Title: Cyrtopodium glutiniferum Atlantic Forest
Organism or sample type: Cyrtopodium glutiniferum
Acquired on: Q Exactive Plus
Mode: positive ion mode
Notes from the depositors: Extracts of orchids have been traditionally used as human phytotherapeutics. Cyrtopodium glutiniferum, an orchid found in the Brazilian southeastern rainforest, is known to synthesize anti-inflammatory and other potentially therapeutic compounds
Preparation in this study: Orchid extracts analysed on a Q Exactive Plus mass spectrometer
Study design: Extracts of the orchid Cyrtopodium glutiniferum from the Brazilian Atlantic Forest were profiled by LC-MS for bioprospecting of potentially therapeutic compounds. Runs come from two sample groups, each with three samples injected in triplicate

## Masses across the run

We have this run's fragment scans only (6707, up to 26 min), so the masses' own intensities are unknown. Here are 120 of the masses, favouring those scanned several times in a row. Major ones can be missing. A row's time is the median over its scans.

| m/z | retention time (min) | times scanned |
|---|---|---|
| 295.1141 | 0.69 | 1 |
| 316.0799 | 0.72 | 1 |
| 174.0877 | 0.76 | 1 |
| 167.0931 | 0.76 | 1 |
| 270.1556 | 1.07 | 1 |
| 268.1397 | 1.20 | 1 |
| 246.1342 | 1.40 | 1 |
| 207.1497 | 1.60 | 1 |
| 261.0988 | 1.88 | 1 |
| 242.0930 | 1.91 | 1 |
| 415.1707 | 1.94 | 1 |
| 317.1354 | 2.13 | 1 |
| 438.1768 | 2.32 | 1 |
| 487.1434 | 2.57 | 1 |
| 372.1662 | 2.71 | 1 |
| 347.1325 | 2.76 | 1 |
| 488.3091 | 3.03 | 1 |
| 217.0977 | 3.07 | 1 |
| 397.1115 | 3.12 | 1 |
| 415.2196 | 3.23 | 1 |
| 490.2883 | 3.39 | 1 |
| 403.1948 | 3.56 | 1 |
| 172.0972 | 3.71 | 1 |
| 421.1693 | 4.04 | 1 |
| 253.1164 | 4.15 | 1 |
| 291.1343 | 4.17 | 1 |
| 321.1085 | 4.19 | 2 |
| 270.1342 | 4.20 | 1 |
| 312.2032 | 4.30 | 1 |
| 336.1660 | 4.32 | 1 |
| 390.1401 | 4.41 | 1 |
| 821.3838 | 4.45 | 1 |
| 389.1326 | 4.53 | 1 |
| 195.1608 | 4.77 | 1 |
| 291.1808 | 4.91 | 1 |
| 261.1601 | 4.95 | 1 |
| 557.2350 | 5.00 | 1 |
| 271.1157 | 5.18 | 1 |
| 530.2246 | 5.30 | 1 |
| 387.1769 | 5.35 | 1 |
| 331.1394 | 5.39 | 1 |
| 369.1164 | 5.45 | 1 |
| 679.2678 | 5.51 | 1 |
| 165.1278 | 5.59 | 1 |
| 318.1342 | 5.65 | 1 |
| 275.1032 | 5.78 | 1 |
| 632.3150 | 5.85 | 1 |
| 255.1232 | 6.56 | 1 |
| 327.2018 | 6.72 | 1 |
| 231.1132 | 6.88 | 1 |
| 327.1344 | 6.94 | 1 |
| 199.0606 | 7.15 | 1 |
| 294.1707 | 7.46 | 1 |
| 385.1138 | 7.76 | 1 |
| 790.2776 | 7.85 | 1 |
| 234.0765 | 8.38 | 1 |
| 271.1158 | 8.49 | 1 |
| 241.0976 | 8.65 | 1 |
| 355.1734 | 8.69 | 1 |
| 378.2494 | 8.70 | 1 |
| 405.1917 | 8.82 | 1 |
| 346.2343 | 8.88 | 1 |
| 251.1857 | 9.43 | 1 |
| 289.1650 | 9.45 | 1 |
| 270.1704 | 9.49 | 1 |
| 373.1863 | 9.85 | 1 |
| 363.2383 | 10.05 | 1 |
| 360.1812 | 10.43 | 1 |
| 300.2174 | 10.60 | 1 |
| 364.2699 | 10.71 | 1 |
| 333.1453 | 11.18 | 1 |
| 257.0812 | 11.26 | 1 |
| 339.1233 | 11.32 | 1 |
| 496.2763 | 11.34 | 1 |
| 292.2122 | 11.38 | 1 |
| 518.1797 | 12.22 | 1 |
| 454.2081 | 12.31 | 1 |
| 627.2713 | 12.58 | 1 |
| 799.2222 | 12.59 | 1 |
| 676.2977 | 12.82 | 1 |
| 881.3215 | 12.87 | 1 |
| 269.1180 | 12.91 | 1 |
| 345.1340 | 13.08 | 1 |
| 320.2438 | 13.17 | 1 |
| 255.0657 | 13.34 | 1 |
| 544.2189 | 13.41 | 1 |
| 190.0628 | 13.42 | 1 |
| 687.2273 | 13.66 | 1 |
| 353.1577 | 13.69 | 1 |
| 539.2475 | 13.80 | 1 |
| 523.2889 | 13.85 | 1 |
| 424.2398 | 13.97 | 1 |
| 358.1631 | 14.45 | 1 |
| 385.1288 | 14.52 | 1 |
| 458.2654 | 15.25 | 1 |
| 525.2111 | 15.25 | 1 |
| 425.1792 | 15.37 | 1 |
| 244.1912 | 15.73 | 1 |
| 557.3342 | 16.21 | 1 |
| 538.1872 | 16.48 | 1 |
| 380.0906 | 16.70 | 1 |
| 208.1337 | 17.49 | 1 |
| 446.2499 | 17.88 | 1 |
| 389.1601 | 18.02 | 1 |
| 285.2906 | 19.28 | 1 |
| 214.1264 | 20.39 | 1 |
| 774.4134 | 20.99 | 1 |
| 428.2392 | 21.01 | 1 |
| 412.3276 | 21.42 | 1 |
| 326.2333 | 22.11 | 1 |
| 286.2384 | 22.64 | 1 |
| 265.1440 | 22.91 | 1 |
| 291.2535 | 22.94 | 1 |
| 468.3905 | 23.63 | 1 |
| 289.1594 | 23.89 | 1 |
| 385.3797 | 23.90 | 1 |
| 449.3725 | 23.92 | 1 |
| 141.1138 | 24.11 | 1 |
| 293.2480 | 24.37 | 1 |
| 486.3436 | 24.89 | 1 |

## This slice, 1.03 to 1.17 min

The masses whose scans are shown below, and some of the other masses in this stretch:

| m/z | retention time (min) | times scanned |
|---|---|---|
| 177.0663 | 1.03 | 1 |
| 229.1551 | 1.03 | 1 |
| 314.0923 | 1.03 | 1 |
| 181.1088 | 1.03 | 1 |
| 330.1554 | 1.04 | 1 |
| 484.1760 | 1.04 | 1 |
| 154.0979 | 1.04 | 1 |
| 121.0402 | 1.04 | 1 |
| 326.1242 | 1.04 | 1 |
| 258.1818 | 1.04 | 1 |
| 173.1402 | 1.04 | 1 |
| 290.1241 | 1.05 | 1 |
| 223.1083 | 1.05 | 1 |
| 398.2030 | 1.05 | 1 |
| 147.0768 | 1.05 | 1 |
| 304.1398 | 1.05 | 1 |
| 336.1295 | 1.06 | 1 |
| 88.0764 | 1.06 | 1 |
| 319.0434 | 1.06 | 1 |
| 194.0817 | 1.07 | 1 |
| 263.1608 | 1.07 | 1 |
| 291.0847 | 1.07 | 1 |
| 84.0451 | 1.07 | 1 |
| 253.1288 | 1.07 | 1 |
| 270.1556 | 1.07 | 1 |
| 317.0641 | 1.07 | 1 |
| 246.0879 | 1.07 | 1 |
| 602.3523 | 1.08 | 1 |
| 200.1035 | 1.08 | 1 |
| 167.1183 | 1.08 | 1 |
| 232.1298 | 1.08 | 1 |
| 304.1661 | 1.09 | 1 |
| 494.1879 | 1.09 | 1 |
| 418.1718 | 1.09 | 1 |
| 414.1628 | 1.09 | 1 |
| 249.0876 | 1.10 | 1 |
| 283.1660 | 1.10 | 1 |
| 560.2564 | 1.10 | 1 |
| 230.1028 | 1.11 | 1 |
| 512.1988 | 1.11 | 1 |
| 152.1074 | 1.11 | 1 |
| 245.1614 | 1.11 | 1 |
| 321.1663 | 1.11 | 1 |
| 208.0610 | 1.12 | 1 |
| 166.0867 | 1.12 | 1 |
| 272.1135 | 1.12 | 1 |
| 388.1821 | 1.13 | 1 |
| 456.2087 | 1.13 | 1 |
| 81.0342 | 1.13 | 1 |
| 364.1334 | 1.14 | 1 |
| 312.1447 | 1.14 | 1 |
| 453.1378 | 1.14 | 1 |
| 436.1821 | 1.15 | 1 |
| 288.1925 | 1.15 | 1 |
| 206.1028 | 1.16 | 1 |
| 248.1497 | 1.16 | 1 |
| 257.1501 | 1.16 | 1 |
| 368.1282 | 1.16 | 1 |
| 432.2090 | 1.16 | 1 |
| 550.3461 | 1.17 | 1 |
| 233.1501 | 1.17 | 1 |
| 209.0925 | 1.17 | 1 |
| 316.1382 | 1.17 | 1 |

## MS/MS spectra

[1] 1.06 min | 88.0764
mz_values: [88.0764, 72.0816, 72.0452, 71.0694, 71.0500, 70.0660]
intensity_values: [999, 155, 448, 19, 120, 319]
Ion formula C4H10NO+; adduct and structure open.
Assigned peaks:
  88.0764 C4H10NO+ (precursor)
  72.0452 C3H6NO+
  71.0500 C4H7O+
  70.0660 C4H8N+
Structure candidates for C4H9NO [M+H]+, most likely first:
  Dimethylacetamide, CC(=O)N(C)C 14%
  Isobutyramide, CC(C)C(N)=O 13%
  1-amino-2-methylcyclopropan-1-ol, CC1CC1(N)O 7%
  2-amino-2-methylcyclopropan-1-ol, CC1(N)CC1O 5%
  Butyramide, CCCC(N)=O 3%
  not listed 58%

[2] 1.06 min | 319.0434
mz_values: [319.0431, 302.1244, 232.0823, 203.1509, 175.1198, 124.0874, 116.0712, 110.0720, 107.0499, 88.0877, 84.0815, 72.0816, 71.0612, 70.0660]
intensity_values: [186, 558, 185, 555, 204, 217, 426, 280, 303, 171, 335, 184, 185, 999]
Small ions: 124.0874 C6H10N3+, 116.0712 C5H10NO2+, 110.0720 C5H8N3+, 107.0499 C7H7O+, 88.0877 C3H10N3+, 84.0815 C5H10N+, 72.0816 C4H10N+, 71.0612 C3H7N2+, 70.0660 C4H8N+. Possible markers: 110.0720 (histidine immonium), 84.0815 (lysine or pipecolate immonium), 70.0660 (proline immonium).

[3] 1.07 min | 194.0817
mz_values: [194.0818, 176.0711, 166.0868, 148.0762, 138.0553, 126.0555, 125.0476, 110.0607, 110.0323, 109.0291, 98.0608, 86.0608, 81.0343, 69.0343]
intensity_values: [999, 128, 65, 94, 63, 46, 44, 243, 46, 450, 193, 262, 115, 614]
Ion formula C10H12NO3+; adduct and structure open. Possibly formed in the source.
Assigned peaks:
  194.0818 C10H12NO3+ (precursor)
  176.0711 C10H10NO2+
  166.0868 C9H12NO2+
  148.0762 C9H10NO+
  138.0553 C7H8NO2+
  126.0555 C6H8NO2+
  110.0607 C6H8NO+
  109.0291 C6H5O2+
  98.0608 C5H8NO+
  86.0608 C4H8NO+
  81.0343 C5H5O+
  69.0343 C4H5O+

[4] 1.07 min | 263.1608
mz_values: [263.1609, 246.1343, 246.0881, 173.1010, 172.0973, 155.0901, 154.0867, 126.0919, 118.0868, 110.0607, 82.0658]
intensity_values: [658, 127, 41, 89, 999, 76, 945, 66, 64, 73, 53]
C11H23N2O5+; most likely C11H22N2O5 as [M+H]+. No structure assigned.
Assigned peaks:
  263.1609 C11H23N2O5+ (precursor)
  246.1343 C11H20NO5+
  172.0973 C8H14NO3+
  154.0867 C8H12NO2+
  126.0919 C7H12NO+
  118.0868 C5H12NO2+
  110.0607 C6H8NO+
  82.0658 C5H8N+

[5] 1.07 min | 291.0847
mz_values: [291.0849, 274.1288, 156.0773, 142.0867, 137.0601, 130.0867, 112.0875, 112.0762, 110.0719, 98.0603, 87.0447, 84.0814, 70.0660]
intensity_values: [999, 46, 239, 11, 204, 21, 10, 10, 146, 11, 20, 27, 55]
Small ions: 156.0773 C6H10N3O2+, 130.0867 C6H12NO2+, 110.0719 C5H8N3+, 87.0447 C4H7O2+, 84.0814 C5H10N+. Possible markers: 110.0719 (histidine immonium).

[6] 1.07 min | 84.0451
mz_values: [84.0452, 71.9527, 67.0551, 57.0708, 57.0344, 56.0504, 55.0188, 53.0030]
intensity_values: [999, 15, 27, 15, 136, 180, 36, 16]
Mass differences fit HCN to 57.0344, CO to 56.0504.

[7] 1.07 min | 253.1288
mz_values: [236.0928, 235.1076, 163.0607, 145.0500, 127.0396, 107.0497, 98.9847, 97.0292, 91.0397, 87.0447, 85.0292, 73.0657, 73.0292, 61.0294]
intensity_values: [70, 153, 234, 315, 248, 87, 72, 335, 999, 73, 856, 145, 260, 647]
C10H21O7+; most likely C10H20O7 as [M+H]+. No structure assigned.
Assigned peaks:
  163.0607 C6H11O5+
  127.0396 C6H7O3+
  107.0497 C7H7O+
  97.0292 C5H5O2+
  91.0397 C3H7O3+
  87.0447 C4H7O2+
  85.0292 C4H5O2+
  73.0657 C4H9O+
  73.0292 C3H5O2+
  61.0294 C2H5O2+

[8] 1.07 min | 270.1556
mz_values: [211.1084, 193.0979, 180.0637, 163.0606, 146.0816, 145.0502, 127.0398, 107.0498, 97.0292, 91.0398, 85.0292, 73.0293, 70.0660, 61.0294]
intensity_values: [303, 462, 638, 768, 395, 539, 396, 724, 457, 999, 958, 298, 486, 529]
Comes out with scan 7, and together they fit one molecule, C10H20O7, as [M+H]+ there and [M+NH4]+ here. That would make the ion C10H24NO7+.
Assigned peaks:
  145.0502 C6H9O4+
  127.0398 C6H7O3+
  107.0498 C7H7O+
  97.0292 C5H5O2+
  91.0398 C3H7O3+
  85.0292 C4H5O2+
  73.0293 C3H5O2+
  61.0294 C2H5O2+

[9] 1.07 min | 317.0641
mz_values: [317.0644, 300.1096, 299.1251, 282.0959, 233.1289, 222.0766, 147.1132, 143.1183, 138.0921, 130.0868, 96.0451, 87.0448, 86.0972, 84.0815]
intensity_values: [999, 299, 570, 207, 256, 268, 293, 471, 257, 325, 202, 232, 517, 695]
Small ions: 147.1132 C6H15N2O2+, 138.0921 C8H12NO+, 130.0868 C6H12NO2+, 96.0451 C5H6NO+, 87.0448 C4H7O2+, 86.0972 C5H12N+, 84.0815 C5H10N+. Possible markers: 86.0972 (leucine or isoleucine immonium), 84.0815 (lysine or pipecolate immonium).

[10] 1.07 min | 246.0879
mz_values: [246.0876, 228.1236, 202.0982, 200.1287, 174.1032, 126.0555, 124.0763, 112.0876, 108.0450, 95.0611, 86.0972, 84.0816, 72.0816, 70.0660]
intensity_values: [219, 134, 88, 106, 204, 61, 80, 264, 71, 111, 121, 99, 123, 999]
Best ion formula, uncertain: C12H12N3O3+.
Assigned peaks:
  246.0876 C12H12N3O3+ (precursor)
  202.0982 C11H12N3O+
  174.1032 C10H12N3+
  126.0555 C6H8NO2+
  108.0450 C6H6NO+
  95.0611 C5H7N2+
  70.0660 C4H8N+

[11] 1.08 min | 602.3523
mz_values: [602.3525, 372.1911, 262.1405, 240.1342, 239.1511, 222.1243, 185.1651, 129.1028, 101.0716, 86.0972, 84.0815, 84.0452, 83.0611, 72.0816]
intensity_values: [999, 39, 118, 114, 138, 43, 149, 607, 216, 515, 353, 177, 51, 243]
C26H48N7O9+; most likely C26H47N7O9 as [M+H]+. No structure assigned. Likely class: Carboxylic acids and derivatives.
Assigned peaks:
  602.3525 C26H48N7O9+ (precursor)
  262.1405 C10H20N3O5+
  240.1342 C9H16N6O2+•
  222.1243 C11H16N3O2+
  185.1651 C10H21N2O+
  129.1028 C6H13N2O+
  101.0716 C4H9N2O+
  86.0972 C5H12N+
  84.0815 C5H10N+
  84.0452 C4H6NO+
  83.0611 C4H7N2+
  72.0816 C4H10N+
Structure candidates for C26H47N7O9 [M+H]+, most likely first:
  CCC(C)C(N)C(=O)NC(C(=O)NC(CCC(N)=O)C(=O)NC(CCCCN)C(=O)NC(CC(=O)O)C(=O)O)C(C)C (in silico) 12%
  not listed 88%

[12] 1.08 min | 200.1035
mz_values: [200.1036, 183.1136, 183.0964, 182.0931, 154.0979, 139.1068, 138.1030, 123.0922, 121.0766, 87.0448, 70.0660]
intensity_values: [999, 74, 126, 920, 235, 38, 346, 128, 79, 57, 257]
Ion formula C8H14N3O3+; adduct and structure open.
Assigned peaks:
  200.1036 C8H14N3O3+ (precursor)
  182.0931 C8H12N3O2+
  154.0979 C7H12N3O+
  138.1030 C7H12N3+
  123.0922 C7H11N2+
  121.0766 C7H9N2+
  87.0448 C4H7O2+
  70.0660 C4H8N+

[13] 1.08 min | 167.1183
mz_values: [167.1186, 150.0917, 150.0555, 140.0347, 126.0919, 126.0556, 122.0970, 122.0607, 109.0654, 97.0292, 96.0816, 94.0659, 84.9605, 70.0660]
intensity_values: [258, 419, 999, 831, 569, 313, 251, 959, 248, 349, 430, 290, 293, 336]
Best ion formula, uncertain: C9H15N2O+.
Assigned peaks:
  167.1186 C9H15N2O+ (precursor)
  150.0917 C9H12NO+
  126.0919 C7H12NO+
  122.0970 C8H12N+
  122.0607 C7H8NO+
  109.0654 C7H9O+
  96.0816 C6H10N+
  94.0659 C6H8N+
  70.0660 C4H8N+

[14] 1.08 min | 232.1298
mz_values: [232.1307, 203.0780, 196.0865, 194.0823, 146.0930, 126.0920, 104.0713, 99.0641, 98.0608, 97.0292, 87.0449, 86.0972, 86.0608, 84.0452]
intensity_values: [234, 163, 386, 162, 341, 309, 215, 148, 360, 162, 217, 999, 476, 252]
Best ion formula, uncertain: C9H18N3O4+. This spectrum alone may not be enough to confirm it.
Assigned peaks:
  232.1307 C9H18N3O4+ (precursor)
  146.0930 C5H12N3O2+
  126.0920 C7H12NO+
  104.0713 C4H10NO2+
  98.0608 C5H8NO+
  97.0292 C5H5O2+
  87.0449 C4H7O2+
  86.0972 C5H12N+
  86.0608 C4H8NO+
  84.0452 C4H6NO+
Structure candidates for C9H17N3O4 [M+H]+, most likely first:
  5-amino-2-(4-aminobutanoylamino)-5-oxopentanoic acid, NCCCC(=O)NC(CCC(N)=O)C(=O)O (in silico) 14%
  not listed 86%

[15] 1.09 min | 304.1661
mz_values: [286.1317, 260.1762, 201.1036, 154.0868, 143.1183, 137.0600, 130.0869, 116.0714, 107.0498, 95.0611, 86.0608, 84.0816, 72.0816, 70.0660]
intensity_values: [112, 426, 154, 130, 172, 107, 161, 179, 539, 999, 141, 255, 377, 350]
Mass differences fit CO2 to 260.1762. Small ions: 154.0868 C8H12NO2+, 143.1183 C7H15N2O+, 130.0869 C6H12NO2+, 116.0714 C5H10NO2+, 107.0498 C7H7O+, 95.0611 C5H7N2+, 86.0608 C4H8NO+, 84.0816 C5H10N+, 72.0816 C4H10N+. Possible markers: 84.0816 (lysine or pipecolate immonium).

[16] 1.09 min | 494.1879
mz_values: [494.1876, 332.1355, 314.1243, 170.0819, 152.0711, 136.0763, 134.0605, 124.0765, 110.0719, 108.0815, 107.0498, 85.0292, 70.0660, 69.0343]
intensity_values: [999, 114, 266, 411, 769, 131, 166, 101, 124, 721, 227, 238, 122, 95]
Ion formula C20H32NO13+; adduct and structure open. Likely class: Pyridines and derivatives.
Assigned peaks:
  494.1876 C20H32NO13+ (precursor)
  332.1355 C14H22NO8+
  314.1243 C14H20NO7+
  170.0819 C8H12NO3+
  152.0711 C8H10NO2+
  136.0763 C8H10NO+
  134.0605 C8H8NO+
  124.0765 C7H10NO+
  108.0815 C7H10N+
  107.0498 C7H7O+
  85.0292 C4H5O2+
  70.0660 C4H8N+
  69.0343 C4H5O+

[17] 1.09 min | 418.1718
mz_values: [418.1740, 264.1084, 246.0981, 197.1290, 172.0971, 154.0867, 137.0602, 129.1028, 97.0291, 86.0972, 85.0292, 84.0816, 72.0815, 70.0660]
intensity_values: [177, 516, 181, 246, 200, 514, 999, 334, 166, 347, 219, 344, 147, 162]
C18H28NO10+; most likely C18H27NO10 as [M+H]+. No structure assigned.
Assigned peaks:
  418.1740 C18H28NO10+ (precursor)
  264.1084 C10H18NO7+
  246.0981 C10H16NO6+
  172.0971 C8H14NO3+
  154.0867 C8H12NO2+
  137.0602 C8H9O2+
  97.0291 C5H5O2+
  86.0972 C5H12N+
  85.0292 C4H5O2+
  84.0816 C5H10N+
  72.0815 C4H10N+
  70.0660 C4H8N+

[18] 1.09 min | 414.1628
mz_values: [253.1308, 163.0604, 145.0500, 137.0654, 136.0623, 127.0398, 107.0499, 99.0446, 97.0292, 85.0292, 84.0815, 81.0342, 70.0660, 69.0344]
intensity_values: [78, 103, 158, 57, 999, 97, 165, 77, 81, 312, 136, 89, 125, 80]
C16H24N5O8+; most likely C16H23N5O8 as [M+H]+. No structure assigned.
Assigned peaks:
  253.1308 C11H17N4O3+
  163.0604 C6H11O5+
  145.0500 C6H9O4+
  136.0623 C5H6N5+
  127.0398 C6H7O3+
  107.0499 C7H7O+
  99.0446 C5H7O2+
  97.0292 C5H5O2+
  85.0292 C4H5O2+
  84.0815 C5H10N+
  81.0342 C5H5O+
  70.0660 C4H8N+
  69.0344 C4H5O+

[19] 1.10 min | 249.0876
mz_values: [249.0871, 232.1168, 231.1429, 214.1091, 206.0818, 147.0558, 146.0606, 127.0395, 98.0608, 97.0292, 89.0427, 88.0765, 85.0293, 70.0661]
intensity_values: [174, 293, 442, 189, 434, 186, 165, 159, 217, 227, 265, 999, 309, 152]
C12H13N2O4+; most likely C12H12N2O4 as [M+H]+. No structure assigned.

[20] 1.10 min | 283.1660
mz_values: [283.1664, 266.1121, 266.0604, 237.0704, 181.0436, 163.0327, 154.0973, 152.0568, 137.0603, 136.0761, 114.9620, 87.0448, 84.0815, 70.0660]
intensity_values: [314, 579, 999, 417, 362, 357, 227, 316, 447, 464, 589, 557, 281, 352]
Best ion formula, uncertain: C14H23N2O4+. This scan alone may not settle the call.

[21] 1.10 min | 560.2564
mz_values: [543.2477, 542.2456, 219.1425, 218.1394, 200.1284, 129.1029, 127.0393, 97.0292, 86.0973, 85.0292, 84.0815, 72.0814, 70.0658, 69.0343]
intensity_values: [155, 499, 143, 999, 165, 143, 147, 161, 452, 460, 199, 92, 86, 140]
C22H42NO15+; most likely C22H41NO15 as [M+H]+. No structure assigned. Likely class: Organooxygen compounds.
Assigned peaks:
  218.1394 C10H20NO4+
  200.1284 C10H18NO3+
  127.0393 C6H7O3+
  97.0292 C5H5O2+
  86.0973 C5H12N+
  85.0292 C4H5O2+
  84.0815 C5H10N+
  72.0814 C4H10N+
  70.0658 C4H8N+
  69.0343 C4H5O+

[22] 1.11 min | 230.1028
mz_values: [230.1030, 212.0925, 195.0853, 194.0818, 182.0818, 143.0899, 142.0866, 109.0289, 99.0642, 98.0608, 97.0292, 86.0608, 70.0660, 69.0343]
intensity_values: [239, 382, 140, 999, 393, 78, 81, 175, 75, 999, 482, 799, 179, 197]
Ion formula C10H16NO5+; adduct and structure open.
Assigned peaks:
  230.1030 C10H16NO5+ (precursor)
  212.0925 C10H14NO4+
  194.0818 C10H12NO3+
  182.0818 C9H12NO3+
  142.0866 C7H12NO2+
  109.0289 C6H5O2+
  98.0608 C5H8NO+
  97.0292 C5H5O2+
  86.0608 C4H8NO+
  70.0660 C4H8N+
  69.0343 C4H5O+
Structure candidates for C10H17NO6 [M+H-H2O]+, most likely first:
  1-[(2,3,4,5-tetrahydroxyoxan-2-yl)methyl]pyrrolidin-2-one, O=C1CCCN1CC1(O)OCC(O)C(O)C1O 21%
  O=C1CCCN1CC1(O)OC(CO)C(O)C1O (in silico) 8%
  not listed 71%

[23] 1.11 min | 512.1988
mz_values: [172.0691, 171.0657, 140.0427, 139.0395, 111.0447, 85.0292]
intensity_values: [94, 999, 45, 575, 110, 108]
C20H34NO14+; most likely C20H30O14 as [M+NH4]+. No structure assigned.
Assigned peaks:
  171.0657 C8H11O4+
  139.0395 C7H7O3+
  111.0447 C6H7O2+
  85.0292 C4H5O2+

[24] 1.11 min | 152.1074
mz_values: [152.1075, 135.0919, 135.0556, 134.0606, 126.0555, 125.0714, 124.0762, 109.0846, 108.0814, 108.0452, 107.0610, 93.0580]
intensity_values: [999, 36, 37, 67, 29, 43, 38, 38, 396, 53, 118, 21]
C9H14NO+; most likely C9H13NO as [M+H]+. No structure assigned.
Assigned peaks:
  152.1075 C9H14NO+ (precursor)
  124.0762 C7H10NO+
  108.0814 C7H10N+
  108.0452 C6H6NO+

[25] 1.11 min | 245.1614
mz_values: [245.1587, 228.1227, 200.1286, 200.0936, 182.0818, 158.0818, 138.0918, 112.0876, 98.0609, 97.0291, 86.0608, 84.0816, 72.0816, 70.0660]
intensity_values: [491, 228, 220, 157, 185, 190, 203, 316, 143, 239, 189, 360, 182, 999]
C10H21N4O3+; most likely C10H20N4O3 as [M+H]+. No structure assigned. This scan alone may not settle the call.
Assigned peaks:
  158.0818 C7H12NO3+
  138.0918 C8H12NO+
  112.0876 C5H10N3+
  98.0609 C5H8NO+
  97.0291 C5H5O2+
  86.0608 C4H8NO+
  84.0816 C5H10N+
  72.0816 C4H10N+
  70.0660 C4H8N+

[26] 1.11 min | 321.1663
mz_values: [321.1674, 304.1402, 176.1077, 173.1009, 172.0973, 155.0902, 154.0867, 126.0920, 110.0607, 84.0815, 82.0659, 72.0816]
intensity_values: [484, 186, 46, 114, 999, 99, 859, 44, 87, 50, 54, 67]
Ion formula C13H25N2O7+; adduct and structure open.
Assigned peaks:
  321.1674 C13H25N2O7+ (precursor)
  304.1402 C13H22NO7+
  176.1077 C11H14NO+
  172.0973 C8H14NO3+
  154.0867 C8H12NO2+
  126.0920 C7H12NO+
  110.0607 C6H8NO+
  84.0815 C5H10N+
  82.0659 C5H8N+
  72.0816 C4H10N+

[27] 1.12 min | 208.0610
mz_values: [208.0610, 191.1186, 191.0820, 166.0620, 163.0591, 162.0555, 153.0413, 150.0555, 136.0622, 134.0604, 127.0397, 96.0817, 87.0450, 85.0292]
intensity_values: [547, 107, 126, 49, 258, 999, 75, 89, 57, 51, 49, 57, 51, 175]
Best ion formula, uncertain: C10H10NO4+.
Assigned peaks:
  208.0610 C10H10NO4+ (precursor)
  162.0555 C9H8NO2+
  150.0555 C8H8NO2+
  134.0604 C8H8NO+
  127.0397 C6H7O3+
  87.0450 C4H7O2+
  85.0292 C4H5O2+

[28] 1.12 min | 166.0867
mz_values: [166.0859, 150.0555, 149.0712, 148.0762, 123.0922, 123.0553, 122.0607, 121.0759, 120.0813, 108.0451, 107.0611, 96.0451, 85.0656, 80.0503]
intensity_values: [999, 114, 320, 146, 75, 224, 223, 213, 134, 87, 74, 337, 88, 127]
Ion formula C9H12NO2+; adduct and structure open.
Assigned peaks:
  166.0859 C9H12NO2+ (precursor)
  150.0555 C8H8NO2+
  148.0762 C9H10NO+
  122.0607 C7H8NO+
  120.0813 C8H10N+
  108.0451 C6H6NO+
  96.0451 C5H6NO+
  85.0656 C5H9O+
  80.0503 C5H6N+

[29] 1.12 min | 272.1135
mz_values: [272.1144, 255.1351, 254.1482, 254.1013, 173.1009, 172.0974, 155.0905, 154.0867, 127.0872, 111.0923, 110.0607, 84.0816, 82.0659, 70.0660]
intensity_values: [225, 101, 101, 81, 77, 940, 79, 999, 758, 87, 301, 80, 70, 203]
Ion formula C12H18NO6+; adduct and structure open. This scan alone may not settle the call.
Assigned peaks:
  272.1144 C12H18NO6+ (precursor)
  172.0974 C8H14NO3+
  154.0867 C8H12NO2+
  110.0607 C6H8NO+
  84.0816 C5H10N+
  82.0659 C5H8N+
  70.0660 C4H8N+

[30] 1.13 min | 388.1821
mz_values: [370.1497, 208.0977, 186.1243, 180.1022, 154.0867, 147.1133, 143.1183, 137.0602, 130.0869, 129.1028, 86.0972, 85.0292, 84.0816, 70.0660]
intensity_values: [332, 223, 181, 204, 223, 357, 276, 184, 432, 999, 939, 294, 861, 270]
Small ions: 154.0867 C8H12NO2+, 147.1133 C6H15N2O2+, 143.1183 C7H15N2O+, 130.0869 C6H12NO2+, 129.1028 C6H13N2O+, 86.0972 C5H12N+, 85.0292 C4H5O2+, 84.0816 C5H10N+, 70.0660 C4H8N+. Possible markers: 86.0972 (leucine or isoleucine immonium), 84.0816 (lysine or pipecolate immonium), 70.0660 (proline immonium).

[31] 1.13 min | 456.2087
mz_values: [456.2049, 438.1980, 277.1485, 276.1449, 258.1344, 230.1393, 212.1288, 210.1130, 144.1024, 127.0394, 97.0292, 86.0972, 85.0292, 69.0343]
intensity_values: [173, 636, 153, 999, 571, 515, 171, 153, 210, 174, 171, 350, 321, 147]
C18H34NO12+; most likely C18H33NO12 as [M+H]+. No structure assigned.
Assigned peaks:
  456.2049 C18H34NO12+ (precursor)
  276.1449 C12H22NO6+
  258.1344 C12H20NO5+
  230.1393 C11H20NO4+
  212.1288 C11H18NO3+
  210.1130 C11H16NO3+
  144.1024 C7H14NO2+
  127.0394 C6H7O3+
  97.0292 C5H5O2+
  86.0972 C5H12N+
  85.0292 C4H5O2+
  69.0343 C4H5O+
Structure candidates for C18H33NO12 [M+H]+, most likely first:
  CC(C)CC(NCC1(O)OCC(O)C(OC2OC(CO)C(O)C(O)C2O)C1O)C(=O)O 23%
  CC(C)CC(NCC1(O)OC(CO)C(OC2OC(CO)C(O)C(O)C2O)C1O)C(=O)O 13%
  not listed 64%

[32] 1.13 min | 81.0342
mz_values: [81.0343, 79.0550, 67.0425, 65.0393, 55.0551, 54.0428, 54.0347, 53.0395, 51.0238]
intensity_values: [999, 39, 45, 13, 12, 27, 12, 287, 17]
Best ion formula, uncertain: C5H5O+.
Assigned peaks:
  81.0343 C5H5O+ (precursor)
  53.0395 C4H5+
  51.0238 C4H3+

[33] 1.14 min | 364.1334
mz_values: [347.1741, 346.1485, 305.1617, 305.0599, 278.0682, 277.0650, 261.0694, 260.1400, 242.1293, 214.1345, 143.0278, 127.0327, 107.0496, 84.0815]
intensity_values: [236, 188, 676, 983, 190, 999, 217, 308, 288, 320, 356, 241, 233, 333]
Mass differences fit C3H9N to 305.0599. Small ions: 107.0496 C7H7O+, 84.0815 C5H10N+. Possible markers: 84.0815 (lysine or pipecolate immonium).

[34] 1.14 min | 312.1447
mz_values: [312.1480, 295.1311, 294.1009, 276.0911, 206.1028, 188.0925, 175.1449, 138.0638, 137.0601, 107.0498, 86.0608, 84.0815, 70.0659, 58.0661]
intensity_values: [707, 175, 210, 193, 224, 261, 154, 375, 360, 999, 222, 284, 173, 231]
Small ions: 107.0498 C7H7O+, 86.0608 C4H8NO+, 84.0815 C5H10N+, 70.0659 C4H8N+. Possible markers: 84.0815 (lysine or pipecolate immonium), 70.0659 (proline immonium).

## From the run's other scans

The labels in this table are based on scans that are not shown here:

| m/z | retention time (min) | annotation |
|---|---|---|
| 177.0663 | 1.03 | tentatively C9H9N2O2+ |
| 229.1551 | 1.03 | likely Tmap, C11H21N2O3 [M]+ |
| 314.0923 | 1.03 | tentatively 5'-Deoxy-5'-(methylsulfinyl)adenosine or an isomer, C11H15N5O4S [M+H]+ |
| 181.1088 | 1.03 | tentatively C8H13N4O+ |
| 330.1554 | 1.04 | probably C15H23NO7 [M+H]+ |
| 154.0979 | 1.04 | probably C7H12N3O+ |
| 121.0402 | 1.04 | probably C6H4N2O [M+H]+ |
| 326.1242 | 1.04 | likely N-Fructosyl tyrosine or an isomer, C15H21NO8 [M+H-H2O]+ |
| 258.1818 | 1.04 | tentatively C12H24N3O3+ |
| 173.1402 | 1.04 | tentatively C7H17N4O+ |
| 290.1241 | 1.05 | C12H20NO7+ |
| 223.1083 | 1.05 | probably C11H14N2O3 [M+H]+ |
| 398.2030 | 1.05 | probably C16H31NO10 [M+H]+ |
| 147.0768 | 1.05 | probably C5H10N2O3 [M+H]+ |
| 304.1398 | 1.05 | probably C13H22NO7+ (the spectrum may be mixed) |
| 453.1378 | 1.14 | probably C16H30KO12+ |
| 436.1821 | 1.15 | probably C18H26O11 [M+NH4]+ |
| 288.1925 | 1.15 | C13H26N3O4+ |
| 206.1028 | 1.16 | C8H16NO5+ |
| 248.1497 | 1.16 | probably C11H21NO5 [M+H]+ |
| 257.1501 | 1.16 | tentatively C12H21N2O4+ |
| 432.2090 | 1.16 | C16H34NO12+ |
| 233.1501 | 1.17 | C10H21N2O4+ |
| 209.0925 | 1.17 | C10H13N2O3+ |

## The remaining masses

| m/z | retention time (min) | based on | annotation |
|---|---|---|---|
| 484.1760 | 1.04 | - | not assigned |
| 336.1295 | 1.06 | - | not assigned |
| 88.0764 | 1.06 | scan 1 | C4H10NO+ |
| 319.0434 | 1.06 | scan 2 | not assigned |
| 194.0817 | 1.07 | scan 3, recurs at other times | C10H12NO3+ (perhaps background, or a peak's tail) |
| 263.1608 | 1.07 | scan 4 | probably C11H22N2O5 [M+H]+ |
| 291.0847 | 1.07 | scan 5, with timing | probably [M+K]+ of the molecule that gives 253.1288 (C10H20O7) |
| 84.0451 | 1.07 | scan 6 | not assigned |
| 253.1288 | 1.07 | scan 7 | probably C10H20O7 [M+H]+ |
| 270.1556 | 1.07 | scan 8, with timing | probably [M+NH4]+ of the molecule that gives 253.1288 (C10H20O7) |
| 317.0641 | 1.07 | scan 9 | not assigned |
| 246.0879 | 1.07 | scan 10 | tentatively C12H12N3O3+ |
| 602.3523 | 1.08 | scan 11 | probably C26H47N7O9 [M+H]+ |
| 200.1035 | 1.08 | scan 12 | C8H14N3O3+ |
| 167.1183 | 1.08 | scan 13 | tentatively C9H15N2O+ |
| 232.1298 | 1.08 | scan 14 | tentatively C9H18N3O4+ |
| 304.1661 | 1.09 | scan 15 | not assigned |
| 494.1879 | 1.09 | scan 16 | C20H32NO13+ |
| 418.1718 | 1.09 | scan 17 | probably C18H27NO10 [M+H]+ |
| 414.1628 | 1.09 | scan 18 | probably C16H23N5O8 [M+H]+ |
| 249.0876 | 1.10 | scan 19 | probably C12H12N2O4 [M+H]+ |
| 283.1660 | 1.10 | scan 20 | tentatively C14H23N2O4+ |
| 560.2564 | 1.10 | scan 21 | probably C22H41NO15 [M+H]+ |
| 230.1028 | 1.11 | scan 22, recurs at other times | C10H16NO5+ (perhaps background, or a peak's tail) |
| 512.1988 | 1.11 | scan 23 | probably C20H30O14 [M+NH4]+ |
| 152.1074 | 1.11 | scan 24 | probably C9H13NO [M+H]+ |
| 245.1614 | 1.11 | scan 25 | probably C10H20N4O3 [M+H]+ |
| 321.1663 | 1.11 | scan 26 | C13H25N2O7+ |
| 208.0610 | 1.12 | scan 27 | tentatively C10H10NO4+ |
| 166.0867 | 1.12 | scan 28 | C9H12NO2+ |
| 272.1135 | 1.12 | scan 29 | probably C12H18NO6+ |
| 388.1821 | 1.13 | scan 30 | not assigned |
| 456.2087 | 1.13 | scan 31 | probably C18H33NO12 [M+H]+ |
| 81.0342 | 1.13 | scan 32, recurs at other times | tentatively C5H5O+ (perhaps background, or a peak's tail) |
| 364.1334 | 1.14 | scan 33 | not assigned |
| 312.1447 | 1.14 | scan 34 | not assigned |
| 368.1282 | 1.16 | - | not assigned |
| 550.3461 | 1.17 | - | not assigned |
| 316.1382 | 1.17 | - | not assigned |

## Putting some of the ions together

- At 1.07 min, 3 masses probably come from one molecule, C10H20O7: 253.1288 [M+H]+, 270.1556 [M+NH4]+ and 291.0847 [M+K]+.